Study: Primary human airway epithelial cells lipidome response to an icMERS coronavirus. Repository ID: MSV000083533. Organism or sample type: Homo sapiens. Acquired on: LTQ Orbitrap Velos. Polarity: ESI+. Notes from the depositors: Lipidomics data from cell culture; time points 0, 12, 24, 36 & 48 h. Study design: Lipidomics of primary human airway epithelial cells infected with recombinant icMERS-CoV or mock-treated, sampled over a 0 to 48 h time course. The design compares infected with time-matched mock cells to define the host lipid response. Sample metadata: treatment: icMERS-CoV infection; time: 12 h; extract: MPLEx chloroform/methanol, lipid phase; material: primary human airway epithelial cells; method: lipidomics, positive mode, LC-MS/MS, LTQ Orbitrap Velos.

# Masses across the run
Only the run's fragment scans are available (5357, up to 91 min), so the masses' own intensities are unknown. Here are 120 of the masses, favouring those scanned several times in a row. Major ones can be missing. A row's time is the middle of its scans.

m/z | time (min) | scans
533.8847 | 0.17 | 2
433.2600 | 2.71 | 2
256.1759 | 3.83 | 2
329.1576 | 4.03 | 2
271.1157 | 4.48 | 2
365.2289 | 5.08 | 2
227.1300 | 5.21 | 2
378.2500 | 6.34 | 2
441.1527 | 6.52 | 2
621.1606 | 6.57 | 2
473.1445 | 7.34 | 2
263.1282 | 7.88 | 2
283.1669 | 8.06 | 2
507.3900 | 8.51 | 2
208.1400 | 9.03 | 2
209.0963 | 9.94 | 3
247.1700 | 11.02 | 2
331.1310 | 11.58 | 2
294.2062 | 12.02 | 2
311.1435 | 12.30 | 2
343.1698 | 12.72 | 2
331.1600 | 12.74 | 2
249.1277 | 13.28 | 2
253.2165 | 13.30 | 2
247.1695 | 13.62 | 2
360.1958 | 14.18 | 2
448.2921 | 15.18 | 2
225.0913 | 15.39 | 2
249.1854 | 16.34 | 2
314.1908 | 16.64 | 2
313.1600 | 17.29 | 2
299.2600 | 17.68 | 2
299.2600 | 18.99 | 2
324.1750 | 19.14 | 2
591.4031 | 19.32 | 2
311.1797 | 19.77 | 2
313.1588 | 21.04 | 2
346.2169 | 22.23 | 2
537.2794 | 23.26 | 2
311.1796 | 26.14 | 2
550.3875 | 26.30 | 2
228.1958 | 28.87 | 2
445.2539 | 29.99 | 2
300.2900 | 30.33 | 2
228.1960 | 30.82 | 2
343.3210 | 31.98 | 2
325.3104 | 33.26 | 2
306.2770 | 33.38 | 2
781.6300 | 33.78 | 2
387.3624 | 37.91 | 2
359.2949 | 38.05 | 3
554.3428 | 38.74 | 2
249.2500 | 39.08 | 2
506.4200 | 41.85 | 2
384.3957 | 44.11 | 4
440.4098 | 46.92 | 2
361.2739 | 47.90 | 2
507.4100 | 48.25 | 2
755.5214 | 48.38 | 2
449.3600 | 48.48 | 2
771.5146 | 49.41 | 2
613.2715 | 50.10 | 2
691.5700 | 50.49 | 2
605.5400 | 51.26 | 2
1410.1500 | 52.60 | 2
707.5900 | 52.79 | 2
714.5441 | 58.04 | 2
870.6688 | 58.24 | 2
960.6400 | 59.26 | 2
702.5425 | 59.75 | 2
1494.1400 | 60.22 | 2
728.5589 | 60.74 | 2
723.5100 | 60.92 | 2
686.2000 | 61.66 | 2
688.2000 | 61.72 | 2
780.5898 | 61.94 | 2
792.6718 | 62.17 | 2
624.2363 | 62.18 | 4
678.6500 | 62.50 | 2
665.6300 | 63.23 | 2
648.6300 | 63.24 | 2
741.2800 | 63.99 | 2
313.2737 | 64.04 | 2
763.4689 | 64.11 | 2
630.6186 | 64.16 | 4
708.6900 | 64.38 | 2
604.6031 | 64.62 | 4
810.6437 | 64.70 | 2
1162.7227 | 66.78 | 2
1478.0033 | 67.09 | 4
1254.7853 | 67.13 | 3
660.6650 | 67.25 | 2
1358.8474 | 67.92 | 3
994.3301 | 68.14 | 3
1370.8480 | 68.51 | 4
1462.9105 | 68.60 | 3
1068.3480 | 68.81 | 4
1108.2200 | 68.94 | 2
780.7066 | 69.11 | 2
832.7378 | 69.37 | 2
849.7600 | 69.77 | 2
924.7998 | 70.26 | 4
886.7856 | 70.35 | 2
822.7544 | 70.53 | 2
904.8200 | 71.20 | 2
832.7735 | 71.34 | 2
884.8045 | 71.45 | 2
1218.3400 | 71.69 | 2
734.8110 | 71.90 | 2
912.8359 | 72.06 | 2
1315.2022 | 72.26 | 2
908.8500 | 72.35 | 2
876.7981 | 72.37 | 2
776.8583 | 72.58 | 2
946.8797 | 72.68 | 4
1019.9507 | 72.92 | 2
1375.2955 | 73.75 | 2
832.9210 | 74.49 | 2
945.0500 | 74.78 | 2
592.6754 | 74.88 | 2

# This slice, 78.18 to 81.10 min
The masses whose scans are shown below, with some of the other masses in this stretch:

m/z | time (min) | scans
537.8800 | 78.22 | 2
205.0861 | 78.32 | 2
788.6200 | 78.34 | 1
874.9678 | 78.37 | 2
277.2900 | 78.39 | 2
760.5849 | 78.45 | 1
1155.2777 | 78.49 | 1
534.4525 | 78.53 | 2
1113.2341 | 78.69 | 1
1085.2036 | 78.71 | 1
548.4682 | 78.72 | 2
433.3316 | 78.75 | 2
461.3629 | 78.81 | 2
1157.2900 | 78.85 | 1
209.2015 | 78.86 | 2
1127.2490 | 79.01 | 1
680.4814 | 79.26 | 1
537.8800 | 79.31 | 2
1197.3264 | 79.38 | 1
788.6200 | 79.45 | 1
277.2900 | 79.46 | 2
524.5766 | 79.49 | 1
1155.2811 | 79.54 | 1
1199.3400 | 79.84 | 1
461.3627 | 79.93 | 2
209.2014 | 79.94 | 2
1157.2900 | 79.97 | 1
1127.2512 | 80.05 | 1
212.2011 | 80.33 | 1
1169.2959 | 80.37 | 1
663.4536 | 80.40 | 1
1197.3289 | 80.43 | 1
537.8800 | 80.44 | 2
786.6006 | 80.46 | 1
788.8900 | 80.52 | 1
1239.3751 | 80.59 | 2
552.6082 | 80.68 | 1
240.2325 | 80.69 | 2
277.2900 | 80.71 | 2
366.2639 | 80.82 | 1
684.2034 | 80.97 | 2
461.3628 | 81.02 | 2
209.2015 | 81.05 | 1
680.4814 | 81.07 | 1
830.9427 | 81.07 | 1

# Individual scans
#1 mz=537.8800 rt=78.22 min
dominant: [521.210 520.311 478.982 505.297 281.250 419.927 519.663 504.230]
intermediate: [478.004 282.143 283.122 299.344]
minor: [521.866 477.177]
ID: Likely inorganic or metal-containing ion. A better scan would help confirm this. Confidence 0.78.

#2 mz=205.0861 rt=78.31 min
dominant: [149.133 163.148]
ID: Best ion formula, uncertain: C12H13O3+. A better scan would help confirm this.

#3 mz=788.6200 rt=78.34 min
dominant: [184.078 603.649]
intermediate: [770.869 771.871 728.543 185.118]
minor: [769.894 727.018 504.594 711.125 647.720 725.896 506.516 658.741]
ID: Composition C44H87NO8P+; not identified further. A better scan would help confirm this.

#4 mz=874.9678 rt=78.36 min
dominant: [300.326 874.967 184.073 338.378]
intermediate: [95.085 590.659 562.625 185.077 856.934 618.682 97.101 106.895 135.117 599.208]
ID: Small ions: 135.117 C10H15+, 97.101 C7H13+, 95.085 C7H11+.

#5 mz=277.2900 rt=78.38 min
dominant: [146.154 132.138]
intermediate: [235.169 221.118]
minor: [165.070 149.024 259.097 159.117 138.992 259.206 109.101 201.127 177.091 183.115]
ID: Unassigned.

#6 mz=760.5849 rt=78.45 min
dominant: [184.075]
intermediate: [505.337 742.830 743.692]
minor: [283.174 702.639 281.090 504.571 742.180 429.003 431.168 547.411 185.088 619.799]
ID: Lipid: PC 34:1 (C42H82NO8P, [M+H]+). Sum composition; the individual chains are not resolved.

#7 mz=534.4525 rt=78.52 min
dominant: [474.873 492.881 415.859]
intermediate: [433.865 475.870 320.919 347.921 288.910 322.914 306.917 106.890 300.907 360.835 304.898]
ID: Best ion formula, uncertain: C33H60NO4+. A better scan would help confirm this.

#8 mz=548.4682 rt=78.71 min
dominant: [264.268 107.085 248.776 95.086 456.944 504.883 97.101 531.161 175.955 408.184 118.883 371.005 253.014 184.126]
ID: Best ion formula, uncertain: C34H62NO4+. A better scan would help confirm this.

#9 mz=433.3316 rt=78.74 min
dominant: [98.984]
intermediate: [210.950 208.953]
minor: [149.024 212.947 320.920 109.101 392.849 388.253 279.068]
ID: Best ion formula, uncertain: C27H45O4+. A better scan would help confirm this. Some main peaks are unassigned, so the spectrum may be mixed.

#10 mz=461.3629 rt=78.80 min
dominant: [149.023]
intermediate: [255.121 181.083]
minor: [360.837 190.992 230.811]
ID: Ranked ion formulas (unconfirmed): C29H49O4+, score 0.18.

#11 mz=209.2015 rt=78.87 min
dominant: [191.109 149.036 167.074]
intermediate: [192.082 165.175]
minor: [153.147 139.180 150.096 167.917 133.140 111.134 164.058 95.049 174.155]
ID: Composition C13H25N2+; not identified further. A better scan would help confirm this. Some main peaks are unassigned, so the spectrum may be mixed.

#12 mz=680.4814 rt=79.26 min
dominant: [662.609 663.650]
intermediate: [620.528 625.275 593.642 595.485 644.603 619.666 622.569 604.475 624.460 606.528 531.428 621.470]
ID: Best ion formula, uncertain: C42H67NO4P+. This ion alone may not settle the call. Some main peaks are unassigned, so the spectrum may be mixed.

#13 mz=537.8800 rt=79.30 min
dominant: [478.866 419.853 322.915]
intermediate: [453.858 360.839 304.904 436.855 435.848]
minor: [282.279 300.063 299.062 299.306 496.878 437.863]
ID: Likely inorganic or metal-containing ion. Confidence 0.80.

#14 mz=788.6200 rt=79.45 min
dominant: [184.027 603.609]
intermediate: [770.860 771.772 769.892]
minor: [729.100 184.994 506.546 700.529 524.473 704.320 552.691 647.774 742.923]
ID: Best ion formula, uncertain: C44H87NO8P+.

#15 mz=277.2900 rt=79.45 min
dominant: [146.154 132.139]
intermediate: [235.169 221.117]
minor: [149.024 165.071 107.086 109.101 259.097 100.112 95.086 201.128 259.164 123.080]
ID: Unassigned.

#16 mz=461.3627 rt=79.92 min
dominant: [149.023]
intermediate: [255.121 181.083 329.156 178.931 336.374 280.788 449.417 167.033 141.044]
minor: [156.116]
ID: Best ion formula, uncertain: C29H49O4+. This ion alone may not settle the call. Confidence 0.72.
Peak formulas, by exact mass: 149.023 C8H5O3+

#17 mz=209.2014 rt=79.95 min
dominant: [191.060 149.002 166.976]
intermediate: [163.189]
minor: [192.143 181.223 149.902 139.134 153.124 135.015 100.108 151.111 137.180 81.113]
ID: Composition C13H25N2+; not identified further. A better scan would help confirm this. Some main peaks are unassigned, so the spectrum may be mixed.

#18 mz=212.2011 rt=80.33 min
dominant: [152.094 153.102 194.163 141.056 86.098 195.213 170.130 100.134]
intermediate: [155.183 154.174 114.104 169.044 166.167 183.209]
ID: Best ion formula, uncertain: C13H26NO+. Some main peaks are unassigned, so the spectrum may be mixed.

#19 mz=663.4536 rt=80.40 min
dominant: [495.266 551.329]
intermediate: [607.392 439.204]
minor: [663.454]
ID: Likely Tris(2,4-di-tert-butylphenyl)phosphate, CC(C)(C)c1ccc(OP(=O)(Oc2ccc(C(C)(C)C)cc2C(C)(C)C)Oc2ccc(C(C)(C)C)cc2C(C)(C)C)c(C(C)(C)C)c1 (C42H63O4P, [M+H]+). Confidence 0.80. Class: Organic phosphoric acids and derivatives.
Ranked candidates for C42H63O4P [M+H]+: Tris(2,4-di-tert-butylphenyl)phosphate, CC(C)(C)c1ccc(OP(=O)(Oc2ccc(C(C)(C)C)cc2C(C)(C)C)Oc2ccc(C(C)(C)C)cc2C(C)(C)C)c(C(C)(C)C)c1, p=0.80; tris(3,5-ditert-butylphenyl) phosphate, CC(C)(C)c1cc(OP(=O)(Oc2cc(C(C)(C)C)cc(C(C)(C)C)c2)Oc2cc(C(C)(C)C)cc(C(C)(C)C)c2)cc(C(C)(C)C)c1, p=0.04; not listed, p=0.16
Peak formulas, by exact mass: 663.454 C42H64O4P+ (precursor); 607.392 C38H56O4P+ loss of C4H8; 551.329 C34H48O4P+ loss of C8H16; 495.266 C30H40O4P+ loss of C12H24; 439.204 C26H32O4P+

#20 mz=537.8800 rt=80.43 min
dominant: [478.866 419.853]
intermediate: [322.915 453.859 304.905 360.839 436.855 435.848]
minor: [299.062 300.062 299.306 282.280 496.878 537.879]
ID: Likely inorganic or metal-containing ion. Confidence 0.80.

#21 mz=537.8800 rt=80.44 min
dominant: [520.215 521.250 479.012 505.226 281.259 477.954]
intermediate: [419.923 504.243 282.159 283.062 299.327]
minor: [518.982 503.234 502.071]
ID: Likely inorganic or metal-containing ion. A better scan would help confirm this. Confidence 0.78.

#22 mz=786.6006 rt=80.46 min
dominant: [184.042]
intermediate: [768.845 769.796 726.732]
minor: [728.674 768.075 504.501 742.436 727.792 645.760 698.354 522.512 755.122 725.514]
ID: Best ion formula, uncertain: C44H85NO8P+.

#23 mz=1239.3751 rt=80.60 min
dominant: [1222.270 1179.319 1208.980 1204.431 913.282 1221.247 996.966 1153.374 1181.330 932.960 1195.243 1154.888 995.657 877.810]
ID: Losses from the precursor: C3H2O3 to 1153.374.

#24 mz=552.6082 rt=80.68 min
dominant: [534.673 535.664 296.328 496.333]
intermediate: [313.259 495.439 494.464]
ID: Likely inorganic or metal-containing ion. A better scan would help confirm this. Confidence 0.78.

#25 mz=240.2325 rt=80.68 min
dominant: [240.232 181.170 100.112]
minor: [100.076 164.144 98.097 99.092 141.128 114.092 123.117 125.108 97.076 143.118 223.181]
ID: Best ion formula, uncertain: C15H30NO+.

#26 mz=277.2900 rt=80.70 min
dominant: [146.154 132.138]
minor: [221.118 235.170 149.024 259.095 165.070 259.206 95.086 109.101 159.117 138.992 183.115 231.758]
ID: Not annotated.

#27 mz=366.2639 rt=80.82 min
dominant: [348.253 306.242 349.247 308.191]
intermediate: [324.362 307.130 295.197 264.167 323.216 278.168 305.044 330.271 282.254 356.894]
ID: Composition C21H36NO4+; not identified further. Confidence 0.95.
Peak formulas, by exact mass: 348.253 C21H34NO3+ loss of H2O; 306.242 C19H32NO2+ loss of C2H4O2

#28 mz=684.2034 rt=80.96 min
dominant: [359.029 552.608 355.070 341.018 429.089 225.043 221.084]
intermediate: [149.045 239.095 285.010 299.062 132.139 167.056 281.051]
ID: Likely siloxane background ion. Confidence 0.95.

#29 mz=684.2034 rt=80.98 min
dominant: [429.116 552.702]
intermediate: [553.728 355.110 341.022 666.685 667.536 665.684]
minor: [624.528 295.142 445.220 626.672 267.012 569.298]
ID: Likely siloxane background ion. A better scan would help confirm this. Confidence 0.93.

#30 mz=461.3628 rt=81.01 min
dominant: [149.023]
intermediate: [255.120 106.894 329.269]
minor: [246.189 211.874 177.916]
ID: Best ion formula, uncertain: C29H49O4+. Confidence 0.68. Class: Benzene and substituted derivatives.
Ranked candidates for C29H48O4 [M+H]+: 1-O-decyl 2-O-undecyl benzene-1,2-dicarboxylate, CCCCCCCCCCCOC(=O)c1ccccc1C(=O)OCCCCCCCCCC, p=0.20; 1-O-decyl 2-O-(9-methyldecyl) benzene-1,2-dicarboxylate, CCCCCCCCCCOC(=O)c1ccccc1C(=O)OCCCCCCCCC(C)C, p=0.06; 1-O-hexadecyl 2-O-(3-methylbutyl) benzene-1,2-dicarboxylate, CCCCCCCCCCCCCCCCOC(=O)c1ccccc1C(=O)OCCC(C)C, p=0.04; 2-O-(8-methylnonyl) 1-O-undecyl benzene-1,2-dicarboxylate, CCCCCCCCCCCOC(=O)c1ccccc1C(=O)OCCCCCCCC(C)C, p=0.04; 2-O-hexan-3-yl 1-O-pentadecyl benzene-1,2-dicarboxylate, CCCCCCCCCCCCCCCOC(=O)c1ccccc1C(=O)OC(CC)CCC, p=0.03; not listed, p=0.63
Peak formulas, by exact mass: 329.269 C19H37O4+ loss of C10H12; 149.023 C8H5O3+

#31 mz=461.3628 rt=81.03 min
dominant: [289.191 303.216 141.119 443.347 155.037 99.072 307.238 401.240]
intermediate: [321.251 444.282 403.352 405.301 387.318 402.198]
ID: Best ion formula, uncertain: C29H49O4+. A better scan would help confirm this. Some main peaks are unassigned, so the spectrum may be mixed.

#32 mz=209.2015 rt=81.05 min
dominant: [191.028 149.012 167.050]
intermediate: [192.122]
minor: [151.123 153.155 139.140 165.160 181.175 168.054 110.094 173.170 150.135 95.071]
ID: Composition C13H25N2+; not identified further. A better scan would help confirm this. Some main peaks are unassigned, so the spectrum may be mixed.

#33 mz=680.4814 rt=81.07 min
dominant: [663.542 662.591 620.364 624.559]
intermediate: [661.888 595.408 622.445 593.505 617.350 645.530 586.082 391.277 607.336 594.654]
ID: Best ion formula, uncertain: C42H67NO4P+. This ion alone may not settle the call.

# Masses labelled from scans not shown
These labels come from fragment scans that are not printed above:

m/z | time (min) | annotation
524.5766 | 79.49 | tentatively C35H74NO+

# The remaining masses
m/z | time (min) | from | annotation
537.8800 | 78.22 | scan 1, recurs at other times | probably an inorganic or metal-containing ion (perhaps background, or a peak's tail)
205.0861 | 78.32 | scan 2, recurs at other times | tentatively C12H13O3+ (perhaps background, or a peak's tail)
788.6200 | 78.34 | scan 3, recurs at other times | probably C44H87NO8P+ (perhaps background, or a peak's tail)
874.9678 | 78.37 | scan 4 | unknown
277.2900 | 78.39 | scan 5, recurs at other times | unknown (perhaps background, or a peak's tail)
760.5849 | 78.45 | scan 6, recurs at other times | PC 34:1, C42H82NO8P [M+H]+ (perhaps background, or a peak's tail)
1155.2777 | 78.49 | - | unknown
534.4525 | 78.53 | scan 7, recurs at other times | tentatively C33H60NO4+ (perhaps background, or a peak's tail)
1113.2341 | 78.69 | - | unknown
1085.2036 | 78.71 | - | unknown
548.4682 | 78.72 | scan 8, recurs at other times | tentatively C34H62NO4+ (perhaps background, or a peak's tail)
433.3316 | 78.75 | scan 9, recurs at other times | tentatively C27H45O4+ (the spectrum may be mixed) (perhaps background, or a peak's tail)
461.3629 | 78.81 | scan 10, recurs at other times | unknown (perhaps background, or a peak's tail)
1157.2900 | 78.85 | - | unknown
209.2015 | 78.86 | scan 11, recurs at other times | probably C13H25N2+ (the spectrum may be mixed) (perhaps background, or a peak's tail)
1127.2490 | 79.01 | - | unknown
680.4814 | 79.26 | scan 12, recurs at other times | tentatively C42H67NO4P+ (the spectrum may be mixed) (perhaps background, or a peak's tail)
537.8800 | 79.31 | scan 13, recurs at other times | probably an inorganic or metal-containing ion (perhaps background, or a peak's tail)
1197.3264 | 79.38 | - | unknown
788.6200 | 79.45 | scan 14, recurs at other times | tentatively C44H87NO8P+ (perhaps background, or a peak's tail)
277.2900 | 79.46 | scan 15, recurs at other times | unknown (perhaps background, or a peak's tail)
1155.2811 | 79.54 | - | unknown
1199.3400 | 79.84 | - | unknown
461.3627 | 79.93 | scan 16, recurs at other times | tentatively C29H49O4+ (perhaps background, or a peak's tail)
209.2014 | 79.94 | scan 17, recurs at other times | probably C13H25N2+ (the spectrum may be mixed) (perhaps background, or a peak's tail)
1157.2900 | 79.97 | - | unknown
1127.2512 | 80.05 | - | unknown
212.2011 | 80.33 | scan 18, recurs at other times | tentatively C13H26NO+ (the spectrum may be mixed) (perhaps background, or a peak's tail)
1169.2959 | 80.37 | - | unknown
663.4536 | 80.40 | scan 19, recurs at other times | likely Tris(2,4-di-tert-butylphenyl)phosphate, C42H63O4P [M+H]+, usually a lab contaminant (perhaps background, or a peak's tail)
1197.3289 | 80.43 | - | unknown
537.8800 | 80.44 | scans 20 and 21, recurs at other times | probably an inorganic or metal-containing ion (perhaps background, or a peak's tail)
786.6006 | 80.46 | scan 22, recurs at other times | tentatively C44H85NO8P+ (perhaps background, or a peak's tail)
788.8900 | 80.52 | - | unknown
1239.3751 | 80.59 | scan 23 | unknown
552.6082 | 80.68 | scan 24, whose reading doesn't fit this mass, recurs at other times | unknown (perhaps background, or a peak's tail)
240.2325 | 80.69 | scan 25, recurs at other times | tentatively C15H30NO+ (perhaps background, or a peak's tail)
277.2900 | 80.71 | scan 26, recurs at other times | unknown (perhaps background, or a peak's tail)
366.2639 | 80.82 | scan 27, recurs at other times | C21H36NO4+ (perhaps background, or a peak's tail)
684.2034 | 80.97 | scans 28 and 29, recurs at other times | probably a siloxane background ion (perhaps background, or a peak's tail)
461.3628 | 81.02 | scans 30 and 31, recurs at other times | tentatively C29H49O4+ (perhaps background, or a peak's tail)
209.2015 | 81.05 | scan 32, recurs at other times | probably C13H25N2+ (the spectrum may be mixed) (perhaps background, or a peak's tail)
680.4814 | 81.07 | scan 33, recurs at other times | tentatively C42H67NO4P+ (perhaps background, or a peak's tail)
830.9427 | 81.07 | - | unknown